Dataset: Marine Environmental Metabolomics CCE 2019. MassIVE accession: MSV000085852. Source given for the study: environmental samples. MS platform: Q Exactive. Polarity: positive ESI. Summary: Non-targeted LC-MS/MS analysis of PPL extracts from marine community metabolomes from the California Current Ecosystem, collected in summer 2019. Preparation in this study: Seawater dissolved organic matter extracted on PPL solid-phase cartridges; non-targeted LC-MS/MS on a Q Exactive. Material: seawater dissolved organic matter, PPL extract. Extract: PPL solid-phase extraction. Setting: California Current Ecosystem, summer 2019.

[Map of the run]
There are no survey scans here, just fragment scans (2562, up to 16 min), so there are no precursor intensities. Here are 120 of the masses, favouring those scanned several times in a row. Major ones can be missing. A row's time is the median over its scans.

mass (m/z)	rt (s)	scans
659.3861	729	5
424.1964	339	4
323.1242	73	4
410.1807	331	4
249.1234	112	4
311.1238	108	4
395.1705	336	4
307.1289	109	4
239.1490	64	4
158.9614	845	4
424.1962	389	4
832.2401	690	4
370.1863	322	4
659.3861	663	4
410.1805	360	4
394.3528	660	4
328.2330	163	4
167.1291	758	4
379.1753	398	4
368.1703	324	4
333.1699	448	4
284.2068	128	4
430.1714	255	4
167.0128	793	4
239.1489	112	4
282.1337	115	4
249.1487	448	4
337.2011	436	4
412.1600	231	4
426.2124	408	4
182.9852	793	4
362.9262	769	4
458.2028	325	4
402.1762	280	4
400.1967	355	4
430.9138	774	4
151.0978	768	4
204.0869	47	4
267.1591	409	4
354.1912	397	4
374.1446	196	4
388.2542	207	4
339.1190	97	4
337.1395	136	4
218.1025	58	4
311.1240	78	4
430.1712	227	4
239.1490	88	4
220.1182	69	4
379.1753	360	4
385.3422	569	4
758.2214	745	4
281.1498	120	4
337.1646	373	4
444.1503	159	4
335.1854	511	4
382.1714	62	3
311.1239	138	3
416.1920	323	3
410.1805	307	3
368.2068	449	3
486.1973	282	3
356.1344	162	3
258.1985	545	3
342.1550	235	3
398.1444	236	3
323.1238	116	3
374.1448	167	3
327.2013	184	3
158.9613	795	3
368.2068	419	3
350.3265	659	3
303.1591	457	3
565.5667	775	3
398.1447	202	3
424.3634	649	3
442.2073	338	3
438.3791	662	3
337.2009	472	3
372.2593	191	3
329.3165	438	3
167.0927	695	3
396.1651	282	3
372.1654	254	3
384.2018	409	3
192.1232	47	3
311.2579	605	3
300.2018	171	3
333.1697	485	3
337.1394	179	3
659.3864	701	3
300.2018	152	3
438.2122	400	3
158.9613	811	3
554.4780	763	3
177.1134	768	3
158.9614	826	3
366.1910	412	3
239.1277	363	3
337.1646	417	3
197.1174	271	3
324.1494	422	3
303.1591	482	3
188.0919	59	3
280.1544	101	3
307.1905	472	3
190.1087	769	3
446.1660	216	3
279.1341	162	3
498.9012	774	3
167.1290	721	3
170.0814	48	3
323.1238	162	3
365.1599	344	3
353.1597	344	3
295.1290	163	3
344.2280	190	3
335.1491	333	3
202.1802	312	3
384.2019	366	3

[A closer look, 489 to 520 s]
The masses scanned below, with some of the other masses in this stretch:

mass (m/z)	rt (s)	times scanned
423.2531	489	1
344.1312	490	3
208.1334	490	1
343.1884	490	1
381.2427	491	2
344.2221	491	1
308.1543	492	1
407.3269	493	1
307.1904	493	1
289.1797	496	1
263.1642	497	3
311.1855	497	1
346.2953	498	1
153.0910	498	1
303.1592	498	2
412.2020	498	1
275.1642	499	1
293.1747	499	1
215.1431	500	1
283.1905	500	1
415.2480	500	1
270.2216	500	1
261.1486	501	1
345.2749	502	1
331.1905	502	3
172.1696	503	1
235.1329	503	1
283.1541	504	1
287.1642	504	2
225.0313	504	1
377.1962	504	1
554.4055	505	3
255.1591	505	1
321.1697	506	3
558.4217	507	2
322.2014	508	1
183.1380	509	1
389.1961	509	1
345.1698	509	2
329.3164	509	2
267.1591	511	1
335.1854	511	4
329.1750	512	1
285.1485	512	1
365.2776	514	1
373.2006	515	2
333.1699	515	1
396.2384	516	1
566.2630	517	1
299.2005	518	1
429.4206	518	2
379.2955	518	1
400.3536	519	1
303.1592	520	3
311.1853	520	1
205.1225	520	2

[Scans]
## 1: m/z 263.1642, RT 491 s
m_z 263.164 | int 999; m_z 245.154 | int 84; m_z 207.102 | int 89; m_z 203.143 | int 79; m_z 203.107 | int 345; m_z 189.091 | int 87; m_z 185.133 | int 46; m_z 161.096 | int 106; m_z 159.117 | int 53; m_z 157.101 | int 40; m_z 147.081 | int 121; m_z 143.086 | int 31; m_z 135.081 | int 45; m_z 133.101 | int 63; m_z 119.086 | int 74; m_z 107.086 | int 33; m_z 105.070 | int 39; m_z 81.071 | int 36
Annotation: Composition C16H23O3+; not identified further.
Peak assignments:
- 263.164 C16H23O3+ (precursor)
- 245.154 C16H21O2+ loss of H2O
- 207.102 C12H15O3+ loss of C4H8
- 203.143 C14H19O+ loss of C2H4O2
- 203.107 C13H15O2+ loss of C3H8O
- 189.091 C12H13O2+ loss of C4H10O
- 185.133 C14H17+ loss of C2H6O3
- 161.096 C11H13O+
- 159.117 C12H15+
- 157.101 C12H13+
- 147.081 C10H11O+
- 143.086 C11H11+
- 135.081 C9H11O+
- 119.086 C9H11+
- 107.086 C8H11+
- 105.070 C8H9+
- 81.071 C6H9+

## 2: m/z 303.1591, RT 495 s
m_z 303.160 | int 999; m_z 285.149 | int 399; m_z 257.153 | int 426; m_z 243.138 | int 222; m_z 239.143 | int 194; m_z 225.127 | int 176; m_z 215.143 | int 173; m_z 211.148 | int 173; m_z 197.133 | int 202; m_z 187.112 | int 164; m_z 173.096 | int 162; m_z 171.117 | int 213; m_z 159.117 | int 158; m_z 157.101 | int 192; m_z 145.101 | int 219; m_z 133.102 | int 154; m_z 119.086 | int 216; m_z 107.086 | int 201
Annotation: Composition C18H23O4+; not identified further.
Peak assignments:
- 303.160 C18H23O4+ (precursor)
- 285.149 C18H21O3+ loss of H2O
- 239.143 C17H19O+ loss of CH2O2 + H2O
- 215.143 C15H19O+ loss of C3H4O3
- 211.148 C16H19+ loss of C2H4O4
- 197.133 C15H17+
- 187.112 C13H15O+
- 173.096 C12H13O+
- 171.117 C13H15+
- 159.117 C12H15+
- 157.101 C12H13+
- 119.086 C9H11+
- 107.086 C8H11+

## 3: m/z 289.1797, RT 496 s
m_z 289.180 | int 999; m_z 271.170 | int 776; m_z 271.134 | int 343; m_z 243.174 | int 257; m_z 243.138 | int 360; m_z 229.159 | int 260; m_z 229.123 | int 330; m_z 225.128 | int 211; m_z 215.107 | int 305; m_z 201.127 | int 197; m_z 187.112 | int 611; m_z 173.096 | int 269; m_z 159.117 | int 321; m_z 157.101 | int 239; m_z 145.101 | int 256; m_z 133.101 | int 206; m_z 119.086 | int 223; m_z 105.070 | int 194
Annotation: Composition C18H25O3+; not identified further.
Peak assignments:
- 289.180 C18H25O3+ (precursor)
- 271.170 C18H23O2+ loss of H2O
- 243.138 C16H19O2+ loss of C2H6O
- 229.159 C16H21O+ loss of C2H4O2
- 229.123 C15H17O2+ loss of C3H8O
- 225.128 C16H17O+
- 215.107 C14H15O2+ loss of C4H10O
- 201.127 C14H17O+ loss of C4H8O2
- 187.112 C13H15O+
- 173.096 C12H13O+
- 159.117 C12H15+
- 157.101 C12H13+
- 119.086 C9H11+
- 105.070 C8H9+

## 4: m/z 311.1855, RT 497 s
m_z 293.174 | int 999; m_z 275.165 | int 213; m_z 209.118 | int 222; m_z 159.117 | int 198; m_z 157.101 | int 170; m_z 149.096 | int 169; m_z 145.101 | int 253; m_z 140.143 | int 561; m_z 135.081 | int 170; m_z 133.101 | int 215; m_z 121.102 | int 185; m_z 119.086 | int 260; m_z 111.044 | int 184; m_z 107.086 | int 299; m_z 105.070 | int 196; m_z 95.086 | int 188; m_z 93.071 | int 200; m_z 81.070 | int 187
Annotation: Likely formula C17H26O5 ([M+H]+, ion C17H27O5+).
Structure candidates for C17H26O5 [M+H]+, most likely first:
- CC(=O)C1OC2OC3(C)CCC4C(C)CCC(C1C)C24OO3 (0.15)
- CC1CCC2(C)C(C)C(=O)OC3OC4(C)CCC1(C)C32OO4 (0.05)
- CC1CCC2C3CCCOC3OC3OC4(C)CCC1C32OO4 (0.05)
- CC1C(=O)OC2(C)OC3(C)CCC4(C)C(C)CCC1C24OO3 (0.05)
- CC(C)CC12CCC3C(C)CCC4CC(=O)OC(O1)C43OO2 (0.04)
- not listed (0.66)
Peak assignments:
- 275.165 C17H23O3+ loss of 2 H2O
- 209.118 C12H17O3+
- 159.117 C12H15+
- 157.101 C12H13+
- 149.096 C10H13O+
- 135.081 C9H11O+
- 119.086 C9H11+
- 111.044 C6H7O2+
- 107.086 C8H11+
- 105.070 C8H9+
- 95.086 C7H11+
- 93.071 C7H9+
- 81.070 C6H9+

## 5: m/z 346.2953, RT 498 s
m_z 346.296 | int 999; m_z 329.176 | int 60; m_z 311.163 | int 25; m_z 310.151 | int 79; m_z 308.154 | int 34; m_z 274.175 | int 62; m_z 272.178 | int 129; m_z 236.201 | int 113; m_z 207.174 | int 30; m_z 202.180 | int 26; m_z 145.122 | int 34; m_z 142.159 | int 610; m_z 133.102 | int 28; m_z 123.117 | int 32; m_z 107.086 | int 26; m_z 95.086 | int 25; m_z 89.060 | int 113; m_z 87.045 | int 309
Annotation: Likely formula C19H39NO4 ([M+H]+, ion C19H40NO4+). This scan alone may not settle the call.
Peak assignments:
- 346.296 C19H40NO4+ (precursor)
- 202.180 C11H24NO2+
- 145.122 C8H17O2+
- 142.159 C9H20N+
- 123.117 C9H15+
- 107.086 C8H11+
- 95.086 C7H11+
- 87.045 C4H7O2+

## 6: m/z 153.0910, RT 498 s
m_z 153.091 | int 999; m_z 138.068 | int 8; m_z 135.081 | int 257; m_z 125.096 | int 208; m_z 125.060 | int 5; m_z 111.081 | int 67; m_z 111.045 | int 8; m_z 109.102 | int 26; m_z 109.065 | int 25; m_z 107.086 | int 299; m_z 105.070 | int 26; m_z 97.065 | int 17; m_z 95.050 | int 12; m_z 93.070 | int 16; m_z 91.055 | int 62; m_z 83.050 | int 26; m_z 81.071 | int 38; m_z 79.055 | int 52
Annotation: Composition C9H13O2+; not identified further.
Peak assignments:
- 153.091 C9H13O2+ (precursor)
- 135.081 C9H11O+ loss of H2O
- 125.096 C8H13O+ loss of CO
- 111.081 C7H11O+ loss of C2H2O
- 109.102 C8H13+ loss of CO2
- 109.065 C7H9O+ loss of C2H4O
- 107.086 C8H11+ loss of CH2O2
- 105.070 C8H9+ loss of CH4O2
- 97.065 C6H9O+ loss of C3H4O
- 95.050 C6H7O+ loss of C3H6O
- 93.070 C7H9+ loss of C2H4O2
- 91.055 C7H7+ loss of C2H6O2
- 83.050 C5H7O+ loss of C4H6O
- 81.071 C6H9+ loss of C3H4O2
- 79.055 C6H7+ loss of C3H6O2

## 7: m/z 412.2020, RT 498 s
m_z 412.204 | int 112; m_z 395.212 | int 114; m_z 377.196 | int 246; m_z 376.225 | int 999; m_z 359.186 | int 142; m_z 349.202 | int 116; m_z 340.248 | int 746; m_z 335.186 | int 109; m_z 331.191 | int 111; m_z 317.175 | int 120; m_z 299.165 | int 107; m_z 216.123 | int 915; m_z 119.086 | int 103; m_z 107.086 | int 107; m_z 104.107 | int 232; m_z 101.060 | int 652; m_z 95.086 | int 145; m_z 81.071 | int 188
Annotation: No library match. Formula: undetermined. Fragments with one fitting formula: 119.086 C9H11+, 107.086 C8H11+, 104.107 C5H14NO+, 101.060 C5H9O2+, 95.086 C7H11+, 81.071 C6H9+. Commonly read as 104.107 (choline), though other structures fit.

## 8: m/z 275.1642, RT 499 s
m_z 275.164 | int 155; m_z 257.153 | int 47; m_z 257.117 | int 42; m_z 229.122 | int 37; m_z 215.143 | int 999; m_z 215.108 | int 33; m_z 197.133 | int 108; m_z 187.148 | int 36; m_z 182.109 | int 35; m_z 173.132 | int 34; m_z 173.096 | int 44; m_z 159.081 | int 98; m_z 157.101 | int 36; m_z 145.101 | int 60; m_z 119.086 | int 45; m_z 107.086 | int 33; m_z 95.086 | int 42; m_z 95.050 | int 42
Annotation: Composition C17H23O3+; not identified further.
Peak assignments:
- 275.164 C17H23O3+ (precursor)
- 215.143 C15H19O+ loss of C2H4O2
- 197.133 C15H17+ loss of C2H6O3
- 173.096 C12H13O+
- 159.081 C11H11O+
- 119.086 C9H11+
- 95.086 C7H11+
- 95.050 C6H7O+

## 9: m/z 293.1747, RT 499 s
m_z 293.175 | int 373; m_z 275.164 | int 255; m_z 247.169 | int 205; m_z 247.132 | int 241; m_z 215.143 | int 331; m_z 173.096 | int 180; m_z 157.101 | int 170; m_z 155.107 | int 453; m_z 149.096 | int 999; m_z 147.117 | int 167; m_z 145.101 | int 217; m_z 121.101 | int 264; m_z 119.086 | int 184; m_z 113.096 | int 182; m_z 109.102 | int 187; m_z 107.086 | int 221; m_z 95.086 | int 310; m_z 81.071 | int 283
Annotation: Appears at about the same time as scan 4, and together they fit one molecule, C17H26O5, as [M+H]+ there and [M+H-H2O]+ here. The ion is then C17H25O4+.
Peak assignments:
- 293.175 C17H25O4+ (precursor)
- 275.164 C17H23O3+ loss of H2O
- 247.169 C16H23O2+ loss of CH2O2
- 215.143 C15H19O+ loss of C2H6O3
- 173.096 C12H13O+
- 157.101 C12H13+
- 155.107 C9H15O2+
- 149.096 C10H13O+
- 147.117 C11H15+
- 119.086 C9H11+
- 113.096 C7H13O+
- 109.102 C8H13+
- 107.086 C8H11+
- 95.086 C7H11+
- 81.071 C6H9+

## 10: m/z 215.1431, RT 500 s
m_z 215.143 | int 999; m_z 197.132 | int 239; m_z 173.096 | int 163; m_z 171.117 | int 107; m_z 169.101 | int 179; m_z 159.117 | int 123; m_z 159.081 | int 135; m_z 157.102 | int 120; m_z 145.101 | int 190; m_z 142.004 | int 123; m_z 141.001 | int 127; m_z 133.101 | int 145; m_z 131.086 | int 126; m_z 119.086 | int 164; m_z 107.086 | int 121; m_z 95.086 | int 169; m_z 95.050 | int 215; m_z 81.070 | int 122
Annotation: Composition C15H19O+; not identified further. Likely class: Prenol lipids.
Peak assignments:
- 215.143 C15H19O+ (precursor)
- 197.132 C15H17+ loss of H2O
- 173.096 C12H13O+ loss of C3H6
- 171.117 C13H15+ loss of C2H4O
- 169.101 C13H13+ loss of C2H6O
- 159.117 C12H15+ loss of C3H4O
- 159.081 C11H11O+ loss of C4H8
- 157.102 C12H13+ loss of C3H6O
- 131.086 C10H11+ loss of C5H8O
- 119.086 C9H11+ loss of C6H8O
- 107.086 C8H11+
- 95.086 C7H11+
- 95.050 C6H7O+
- 81.070 C6H9+

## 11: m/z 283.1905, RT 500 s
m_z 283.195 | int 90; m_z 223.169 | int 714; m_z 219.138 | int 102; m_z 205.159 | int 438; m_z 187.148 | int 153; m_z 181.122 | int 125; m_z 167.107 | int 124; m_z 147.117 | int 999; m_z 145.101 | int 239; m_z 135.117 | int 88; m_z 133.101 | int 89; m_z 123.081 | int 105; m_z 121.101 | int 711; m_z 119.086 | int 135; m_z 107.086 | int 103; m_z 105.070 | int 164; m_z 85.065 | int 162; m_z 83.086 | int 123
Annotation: Likely formula C16H26O4 ([M+H]+, ion C16H27O4+).
Peak assignments:
- 283.195 C16H27O4+ (precursor)
- 223.169 C14H23O2+ loss of C2H4O2
- 219.138 C14H19O2+
- 205.159 C14H21O+ loss of C2H6O3
- 187.148 C14H19+
- 181.122 C11H17O2+
- 167.107 C10H15O2+
- 147.117 C11H15+
- 135.117 C10H15+
- 123.081 C8H11O+
- 119.086 C9H11+
- 107.086 C8H11+
- 105.070 C8H9+
- 85.065 C5H9O+
- 83.086 C6H11+

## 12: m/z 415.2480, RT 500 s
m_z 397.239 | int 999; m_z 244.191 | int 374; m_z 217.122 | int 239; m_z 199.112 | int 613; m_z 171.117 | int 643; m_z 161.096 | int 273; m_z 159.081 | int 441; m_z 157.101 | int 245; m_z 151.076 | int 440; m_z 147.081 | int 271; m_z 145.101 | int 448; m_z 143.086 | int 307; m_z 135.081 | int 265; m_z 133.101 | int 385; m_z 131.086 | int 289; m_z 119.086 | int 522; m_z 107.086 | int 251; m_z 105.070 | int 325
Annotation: Composition C25H35O5+; not identified further.
Peak assignments:
- 397.239 C25H33O4+ loss of H2O
- 217.122 C14H17O2+
- 199.112 C14H15O+
- 171.117 C13H15+
- 161.096 C11H13O+
- 159.081 C11H11O+
- 157.101 C12H13+
- 151.076 C9H11O2+
- 147.081 C10H11O+
- 143.086 C11H11+
- 135.081 C9H11O+
- 131.086 C10H11+
- 119.086 C9H11+
- 107.086 C8H11+
- 105.070 C8H9+

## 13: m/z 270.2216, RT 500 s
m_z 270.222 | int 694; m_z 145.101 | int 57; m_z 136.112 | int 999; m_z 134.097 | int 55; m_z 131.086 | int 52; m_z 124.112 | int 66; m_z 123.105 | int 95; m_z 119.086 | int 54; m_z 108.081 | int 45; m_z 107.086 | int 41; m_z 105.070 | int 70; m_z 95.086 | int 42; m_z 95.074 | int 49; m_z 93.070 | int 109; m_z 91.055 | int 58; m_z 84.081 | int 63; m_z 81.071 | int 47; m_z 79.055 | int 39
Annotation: Composition C19H28N+; not identified further.
Peak assignments:
- 270.222 C19H28N+ (precursor)
- 136.112 C9H14N+
- 134.097 C9H12N+
- 131.086 C10H11+
- 124.112 C8H14N+
- 119.086 C9H11+
- 108.081 C7H10N+
- 107.086 C8H11+
- 105.070 C8H9+
- 95.086 C7H11+
- 93.070 C7H9+
- 91.055 C7H7+
- 84.081 C5H10N+
- 81.071 C6H9+

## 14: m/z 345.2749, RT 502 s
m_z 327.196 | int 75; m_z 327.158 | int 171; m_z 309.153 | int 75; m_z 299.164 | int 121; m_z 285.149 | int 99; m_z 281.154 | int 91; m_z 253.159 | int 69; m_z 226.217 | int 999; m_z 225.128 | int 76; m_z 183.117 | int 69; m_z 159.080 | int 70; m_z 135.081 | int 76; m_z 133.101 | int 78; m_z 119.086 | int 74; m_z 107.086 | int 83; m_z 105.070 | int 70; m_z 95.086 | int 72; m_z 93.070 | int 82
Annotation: Tentatively CCCCCCCCCCCC(=O)NCCN(CCO)CC(=O)O or a related isomer (C18H36N2O4, [M+H]+).
Structure candidates for C18H36N2O4 [M+H]+, most likely first:
- CCCCCCCCCCCC(=O)NCCN(CCO)CC(=O)O (0.35)
- not listed (0.65)
Peak assignments:
- 226.217 C14H28NO+
- 183.117 C14H15+
- 159.080 C11H11O+
- 135.081 C9H11O+
- 119.086 C9H11+
- 107.086 C8H11+
- 105.070 C8H9+
- 95.086 C7H11+
- 93.070 C7H9+

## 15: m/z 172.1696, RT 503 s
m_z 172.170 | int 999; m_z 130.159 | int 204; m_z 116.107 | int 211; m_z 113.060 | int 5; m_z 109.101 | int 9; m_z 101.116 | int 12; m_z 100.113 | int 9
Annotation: Composition C10H22NO+; not identified further.
Peak assignments:
- 172.170 C10H22NO+ (precursor)
- 130.159 C8H20N+ loss of C2H2O
- 116.107 C6H14NO+ loss of C4H8
- 109.101 C8H13+
- 100.113 C6H14N+ loss of C4H8O

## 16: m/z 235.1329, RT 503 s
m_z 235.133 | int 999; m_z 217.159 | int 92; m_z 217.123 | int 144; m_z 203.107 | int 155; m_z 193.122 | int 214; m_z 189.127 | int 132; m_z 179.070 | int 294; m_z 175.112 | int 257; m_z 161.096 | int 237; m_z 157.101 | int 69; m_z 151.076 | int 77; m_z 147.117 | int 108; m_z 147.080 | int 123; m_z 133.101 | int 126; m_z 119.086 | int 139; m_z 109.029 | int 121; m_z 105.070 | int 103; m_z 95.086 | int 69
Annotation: Composition C14H19O3+; not identified further.
Peak assignments:
- 235.133 C14H19O3+ (precursor)
- 217.123 C14H17O2+ loss of H2O
- 203.107 C13H15O2+ loss of CH4O
- 193.122 C12H17O2+ loss of C2H2O
- 189.127 C13H17O+ loss of CH2O2
- 179.070 C10H11O3+ loss of C4H8
- 175.112 C12H15O+ loss of C2H4O2
- 161.096 C11H13O+ loss of C3H6O2
- 157.101 C12H13+ loss of C2H6O3
- 151.076 C9H11O2+ loss of C5H8O
- 147.117 C11H15+ loss of C3H4O3
- 147.080 C10H11O+ loss of C4H8O2
- 119.086 C9H11+
- 109.029 C6H5O2+
- 105.070 C8H9+
- 95.086 C7H11+

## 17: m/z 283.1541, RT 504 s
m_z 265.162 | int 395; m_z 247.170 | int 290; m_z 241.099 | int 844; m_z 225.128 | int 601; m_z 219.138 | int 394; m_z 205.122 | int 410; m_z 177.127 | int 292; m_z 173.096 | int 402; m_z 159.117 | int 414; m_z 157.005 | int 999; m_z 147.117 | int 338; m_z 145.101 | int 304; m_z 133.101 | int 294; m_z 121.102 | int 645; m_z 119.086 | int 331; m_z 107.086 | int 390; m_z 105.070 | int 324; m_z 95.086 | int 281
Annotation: Likely formula C15H22O5 ([M+H]+, ion C15H23O5+).
Structure candidates for C15H22O5 [M+H]+, most likely first:
- artemisinin, CC1CCC2C(C)C(=O)OC3OC4(C)CCC1C32OO4 (0.10)
- CC1CCC2CC(=O)OC3(C)OC4(C)CCC1C23OO4 (0.06)
- CC1CCC2C(C)C(=O)OC2C(C)(C=O)C1CC(=O)O (0.03)
- not listed (0.81)
Peak assignments:
- 205.122 C13H17O2+ loss of C2H6O3
- 173.096 C12H13O+
- 159.117 C12H15+
- 147.117 C11H15+
- 119.086 C9H11+
- 107.086 C8H11+
- 105.070 C8H9+
- 95.086 C7H11+

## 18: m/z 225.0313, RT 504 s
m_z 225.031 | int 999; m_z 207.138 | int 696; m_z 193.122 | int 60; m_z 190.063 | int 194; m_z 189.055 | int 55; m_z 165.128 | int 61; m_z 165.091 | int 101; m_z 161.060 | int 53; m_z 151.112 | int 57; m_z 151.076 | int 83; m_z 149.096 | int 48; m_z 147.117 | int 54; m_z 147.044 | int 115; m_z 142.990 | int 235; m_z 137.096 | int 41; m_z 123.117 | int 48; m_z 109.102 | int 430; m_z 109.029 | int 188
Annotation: Likely formula C11H9ClO3 ([M+H]+, ion C11H10ClO3+).

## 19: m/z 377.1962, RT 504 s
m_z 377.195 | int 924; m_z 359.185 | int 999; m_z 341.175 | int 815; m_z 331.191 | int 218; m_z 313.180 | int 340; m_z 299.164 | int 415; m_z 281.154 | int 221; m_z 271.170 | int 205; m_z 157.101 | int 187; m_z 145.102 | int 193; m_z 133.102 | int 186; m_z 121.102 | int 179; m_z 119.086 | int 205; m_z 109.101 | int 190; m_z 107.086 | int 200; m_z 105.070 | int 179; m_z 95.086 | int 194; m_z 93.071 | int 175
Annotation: Likely formula C21H28O6 ([M+H]+, ion C21H29O6+). Likely class: Prenol lipids.
Peak assignments:
- 377.195 C21H29O6+ (precursor)
- 331.191 C20H27O4+ loss of CH2O2
- 313.180 C20H25O3+ loss of CH2O2 + H2O
- 299.164 C19H23O3+ loss of C2H6O3
- 281.154 C19H21O2+
- 271.170 C18H23O2+
- 157.101 C12H13+
- 119.086 C9H11+
- 109.101 C8H13+
- 107.086 C8H11+
- 105.070 C8H9+
- 95.086 C7H11+
- 93.071 C7H9+

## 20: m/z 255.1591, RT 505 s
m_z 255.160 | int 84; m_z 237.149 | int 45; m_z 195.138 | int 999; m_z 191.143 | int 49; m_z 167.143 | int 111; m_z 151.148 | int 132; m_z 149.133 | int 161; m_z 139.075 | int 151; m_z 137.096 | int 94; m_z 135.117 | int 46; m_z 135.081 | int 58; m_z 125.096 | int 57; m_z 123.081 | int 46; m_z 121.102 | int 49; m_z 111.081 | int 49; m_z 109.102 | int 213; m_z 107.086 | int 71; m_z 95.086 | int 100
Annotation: Composition C14H23O4+; not identified further.
Peak assignments:
- 255.160 C14H23O4+ (precursor)
- 237.149 C14H21O3+ loss of H2O
- 195.138 C12H19O2+ loss of C2H4O2
- 191.143 C13H19O+ loss of CH2O2 + H2O
- 167.143 C11H19O+ loss of C3H4O3
- 151.148 C11H19+
- 149.133 C11H17+
- 139.075 C8H11O2+
- 137.096 C9H13O+
- 135.117 C10H15+
- 135.081 C9H11O+
- 125.096 C8H13O+
- 123.081 C8H11O+
- 111.081 C7H11O+
- 109.102 C8H13+
- 107.086 C8H11+
- 95.086 C7H11+

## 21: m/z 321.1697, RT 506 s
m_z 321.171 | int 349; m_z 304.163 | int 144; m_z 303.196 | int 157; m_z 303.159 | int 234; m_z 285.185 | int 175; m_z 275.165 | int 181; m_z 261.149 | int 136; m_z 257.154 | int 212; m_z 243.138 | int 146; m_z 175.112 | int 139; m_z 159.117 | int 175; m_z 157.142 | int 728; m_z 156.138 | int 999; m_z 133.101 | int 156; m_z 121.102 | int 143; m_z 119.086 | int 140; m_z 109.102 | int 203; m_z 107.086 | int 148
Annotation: Likely formula C18H24O5 ([M+H]+, ion C18H25O5+).
Peak assignments:
- 321.171 C18H25O5+ (precursor)
- 303.159 C18H23O4+ loss of H2O
- 275.165 C17H23O3+ loss of CH2O2
- 261.149 C16H21O3+ loss of C2H4O2
- 257.154 C17H21O2+ loss of CH2O2 + H2O
- 243.138 C16H19O2+ loss of C2H6O3
- 175.112 C12H15O+
- 159.117 C12H15+
- 119.086 C9H11+
- 109.102 C8H13+
- 107.086 C8H11+

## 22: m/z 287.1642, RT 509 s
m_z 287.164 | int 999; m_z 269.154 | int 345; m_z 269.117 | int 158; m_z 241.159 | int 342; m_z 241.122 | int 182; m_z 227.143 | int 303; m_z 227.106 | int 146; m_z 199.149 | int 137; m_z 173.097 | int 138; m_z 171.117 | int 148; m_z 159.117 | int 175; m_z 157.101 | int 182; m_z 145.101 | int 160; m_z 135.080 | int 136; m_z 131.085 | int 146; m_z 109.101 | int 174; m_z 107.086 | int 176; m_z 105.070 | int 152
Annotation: Composition C18H23O3+; not identified further.
Peak assignments:
- 287.164 C18H23O3+ (precursor)
- 269.154 C18H21O2+ loss of H2O
- 241.159 C17H21O+ loss of CH2O2
- 241.122 C16H17O2+ loss of C2H6O
- 199.149 C15H19+ loss of C3H4O3
- 173.097 C12H13O+
- 171.117 C13H15+
- 159.117 C12H15+
- 157.101 C12H13+
- 135.080 C9H11O+
- 131.085 C10H11+
- 109.101 C8H13+
- 107.086 C8H11+
- 105.070 C8H9+

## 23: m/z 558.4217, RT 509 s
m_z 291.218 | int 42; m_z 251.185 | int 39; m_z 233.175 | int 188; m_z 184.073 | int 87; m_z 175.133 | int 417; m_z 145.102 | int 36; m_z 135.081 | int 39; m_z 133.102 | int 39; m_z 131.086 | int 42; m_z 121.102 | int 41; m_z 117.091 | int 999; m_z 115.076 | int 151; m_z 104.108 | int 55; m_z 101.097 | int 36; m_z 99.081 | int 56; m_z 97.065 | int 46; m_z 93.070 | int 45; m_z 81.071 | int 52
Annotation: [M+NH4]+ of C27H56O10; best candidate, uncertain: PPG (9), CC(O)COC(C)COC(C)COC(C)COC(C)COC(C)COC(C)COC(C)COC(C)CO.
Structure candidates for C27H56O10 [M+NH4]+, most likely first:
- PPG (9), CC(O)COC(C)COC(C)COC(C)COC(C)COC(C)COC(C)COC(C)COC(C)CO (0.64)
- not listed (0.36)
Peak assignments:
- 291.218 C15H31O5+
- 233.175 C12H25O4+
- 175.133 C9H19O3+
- 131.086 C10H11+
- 117.091 C6H13O2+
- 115.076 C6H11O2+
- 99.081 C6H11O+
- 97.065 C6H9O+
- 93.070 C7H9+
- 81.071 C6H9+

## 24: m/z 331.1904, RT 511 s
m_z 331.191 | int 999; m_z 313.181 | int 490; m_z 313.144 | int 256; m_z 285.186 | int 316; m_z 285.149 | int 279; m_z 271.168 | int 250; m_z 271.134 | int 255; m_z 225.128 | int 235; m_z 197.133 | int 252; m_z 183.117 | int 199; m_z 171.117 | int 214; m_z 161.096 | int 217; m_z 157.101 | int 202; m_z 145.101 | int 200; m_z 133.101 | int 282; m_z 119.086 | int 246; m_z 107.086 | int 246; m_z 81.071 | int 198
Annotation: Composition C20H27O4+; not identified further.
Peak assignments:
- 331.191 C20H27O4+ (precursor)
- 313.181 C20H25O3+ loss of H2O
- 285.186 C19H25O2+ loss of CH2O2
- 285.149 C18H21O3+ loss of C2H6O
- 271.134 C17H19O3+ loss of C3H8O
- 225.128 C16H17O+
- 197.133 C15H17+
- 183.117 C14H15+
- 171.117 C13H15+
- 161.096 C11H13O+
- 157.101 C12H13+
- 119.086 C9H11+
- 107.086 C8H11+
- 81.071 C6H9+

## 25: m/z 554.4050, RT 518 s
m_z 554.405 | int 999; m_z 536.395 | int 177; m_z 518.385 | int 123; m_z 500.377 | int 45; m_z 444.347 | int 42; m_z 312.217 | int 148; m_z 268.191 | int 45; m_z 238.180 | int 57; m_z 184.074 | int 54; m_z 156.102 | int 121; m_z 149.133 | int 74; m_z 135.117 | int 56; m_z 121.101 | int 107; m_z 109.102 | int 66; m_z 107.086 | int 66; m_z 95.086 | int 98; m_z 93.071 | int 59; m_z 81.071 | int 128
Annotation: Formula only (level 4): ion C31H56NO7+; adduct uncertain.
Peak assignments:
- 554.405 C31H56NO7+ (precursor)
- 536.395 C31H54NO6+ loss of H2O
- 518.385 C31H52NO5+ loss of 2 H2O
- 444.347 C28H46NO3+
- 312.217 C17H30NO4+
- 268.191 C15H26NO3+
- 156.102 C8H14NO2+
- 149.133 C11H17+
- 135.117 C10H15+
- 109.102 C8H13+
- 107.086 C8H11+
- 95.086 C7H11+
- 93.071 C7H9+
- 81.071 C6H9+

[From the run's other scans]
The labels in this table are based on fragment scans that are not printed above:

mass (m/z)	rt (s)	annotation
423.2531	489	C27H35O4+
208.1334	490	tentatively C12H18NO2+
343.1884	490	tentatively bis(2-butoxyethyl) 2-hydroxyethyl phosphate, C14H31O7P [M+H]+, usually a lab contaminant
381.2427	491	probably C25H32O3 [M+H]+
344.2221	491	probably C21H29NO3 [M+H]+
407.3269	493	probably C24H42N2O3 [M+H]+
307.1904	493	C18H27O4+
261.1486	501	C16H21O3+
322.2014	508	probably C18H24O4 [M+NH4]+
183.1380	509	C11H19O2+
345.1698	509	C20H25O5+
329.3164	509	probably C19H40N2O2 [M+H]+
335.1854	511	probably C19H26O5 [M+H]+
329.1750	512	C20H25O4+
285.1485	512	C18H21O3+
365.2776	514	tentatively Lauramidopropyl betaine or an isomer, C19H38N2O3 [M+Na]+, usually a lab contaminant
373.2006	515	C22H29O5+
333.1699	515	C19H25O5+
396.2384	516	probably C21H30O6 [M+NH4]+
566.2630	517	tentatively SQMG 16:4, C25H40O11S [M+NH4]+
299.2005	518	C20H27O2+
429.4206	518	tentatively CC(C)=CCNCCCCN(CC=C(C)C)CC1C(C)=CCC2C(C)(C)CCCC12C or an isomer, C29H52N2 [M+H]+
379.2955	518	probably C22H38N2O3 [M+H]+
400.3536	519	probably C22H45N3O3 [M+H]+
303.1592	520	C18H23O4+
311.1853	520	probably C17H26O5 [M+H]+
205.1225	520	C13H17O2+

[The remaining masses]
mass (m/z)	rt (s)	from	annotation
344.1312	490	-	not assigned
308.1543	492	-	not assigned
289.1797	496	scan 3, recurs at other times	C18H25O3+ (perhaps background, or a peak's tail)
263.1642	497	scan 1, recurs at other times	C16H23O3+ (perhaps background, or a peak's tail)
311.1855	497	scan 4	probably C17H26O5 [M+H]+
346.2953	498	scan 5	probably C19H39NO4 [M+H]+
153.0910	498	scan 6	C9H13O2+
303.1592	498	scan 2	C18H23O4+
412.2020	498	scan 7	not assigned
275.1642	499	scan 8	C17H23O3+
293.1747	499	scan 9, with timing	probably [M+H-H2O]+ of the molecule that gives 311.1855 (C17H26O5)
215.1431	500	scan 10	C15H19O+
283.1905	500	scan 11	probably C16H26O4 [M+H]+
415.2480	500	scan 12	C25H35O5+
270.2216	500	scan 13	C19H28N+
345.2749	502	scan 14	tentatively CCCCCCCCCCCC(=O)NCCN(CCO)CC(=O)O or an isomer, C18H36N2O4 [M+H]+, usually a lab contaminant
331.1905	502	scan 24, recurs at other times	C20H27O4+ (perhaps background, or a peak's tail)
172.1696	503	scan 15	C10H22NO+
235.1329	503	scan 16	C14H19O3+
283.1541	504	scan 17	probably C15H22O5 [M+H]+
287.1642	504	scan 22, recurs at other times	C18H23O3+ (perhaps background, or a peak's tail)
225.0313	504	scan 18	probably C11H9ClO3 [M+H]+
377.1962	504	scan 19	probably C21H28O6 [M+H]+
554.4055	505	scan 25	C31H56NO7+
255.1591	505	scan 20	C14H23O4+
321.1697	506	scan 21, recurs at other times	probably C18H24O5 [M+H]+ (perhaps background, or a peak's tail)
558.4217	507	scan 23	tentatively PPG (9), C27H56O10 [M+NH4]+, usually a lab contaminant
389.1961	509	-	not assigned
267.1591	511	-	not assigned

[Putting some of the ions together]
- At 497 s, 2 masses probably come from one molecule, C17H26O5: 311.1855 [M+H]+ and 293.1747 [M+H-H2O]+.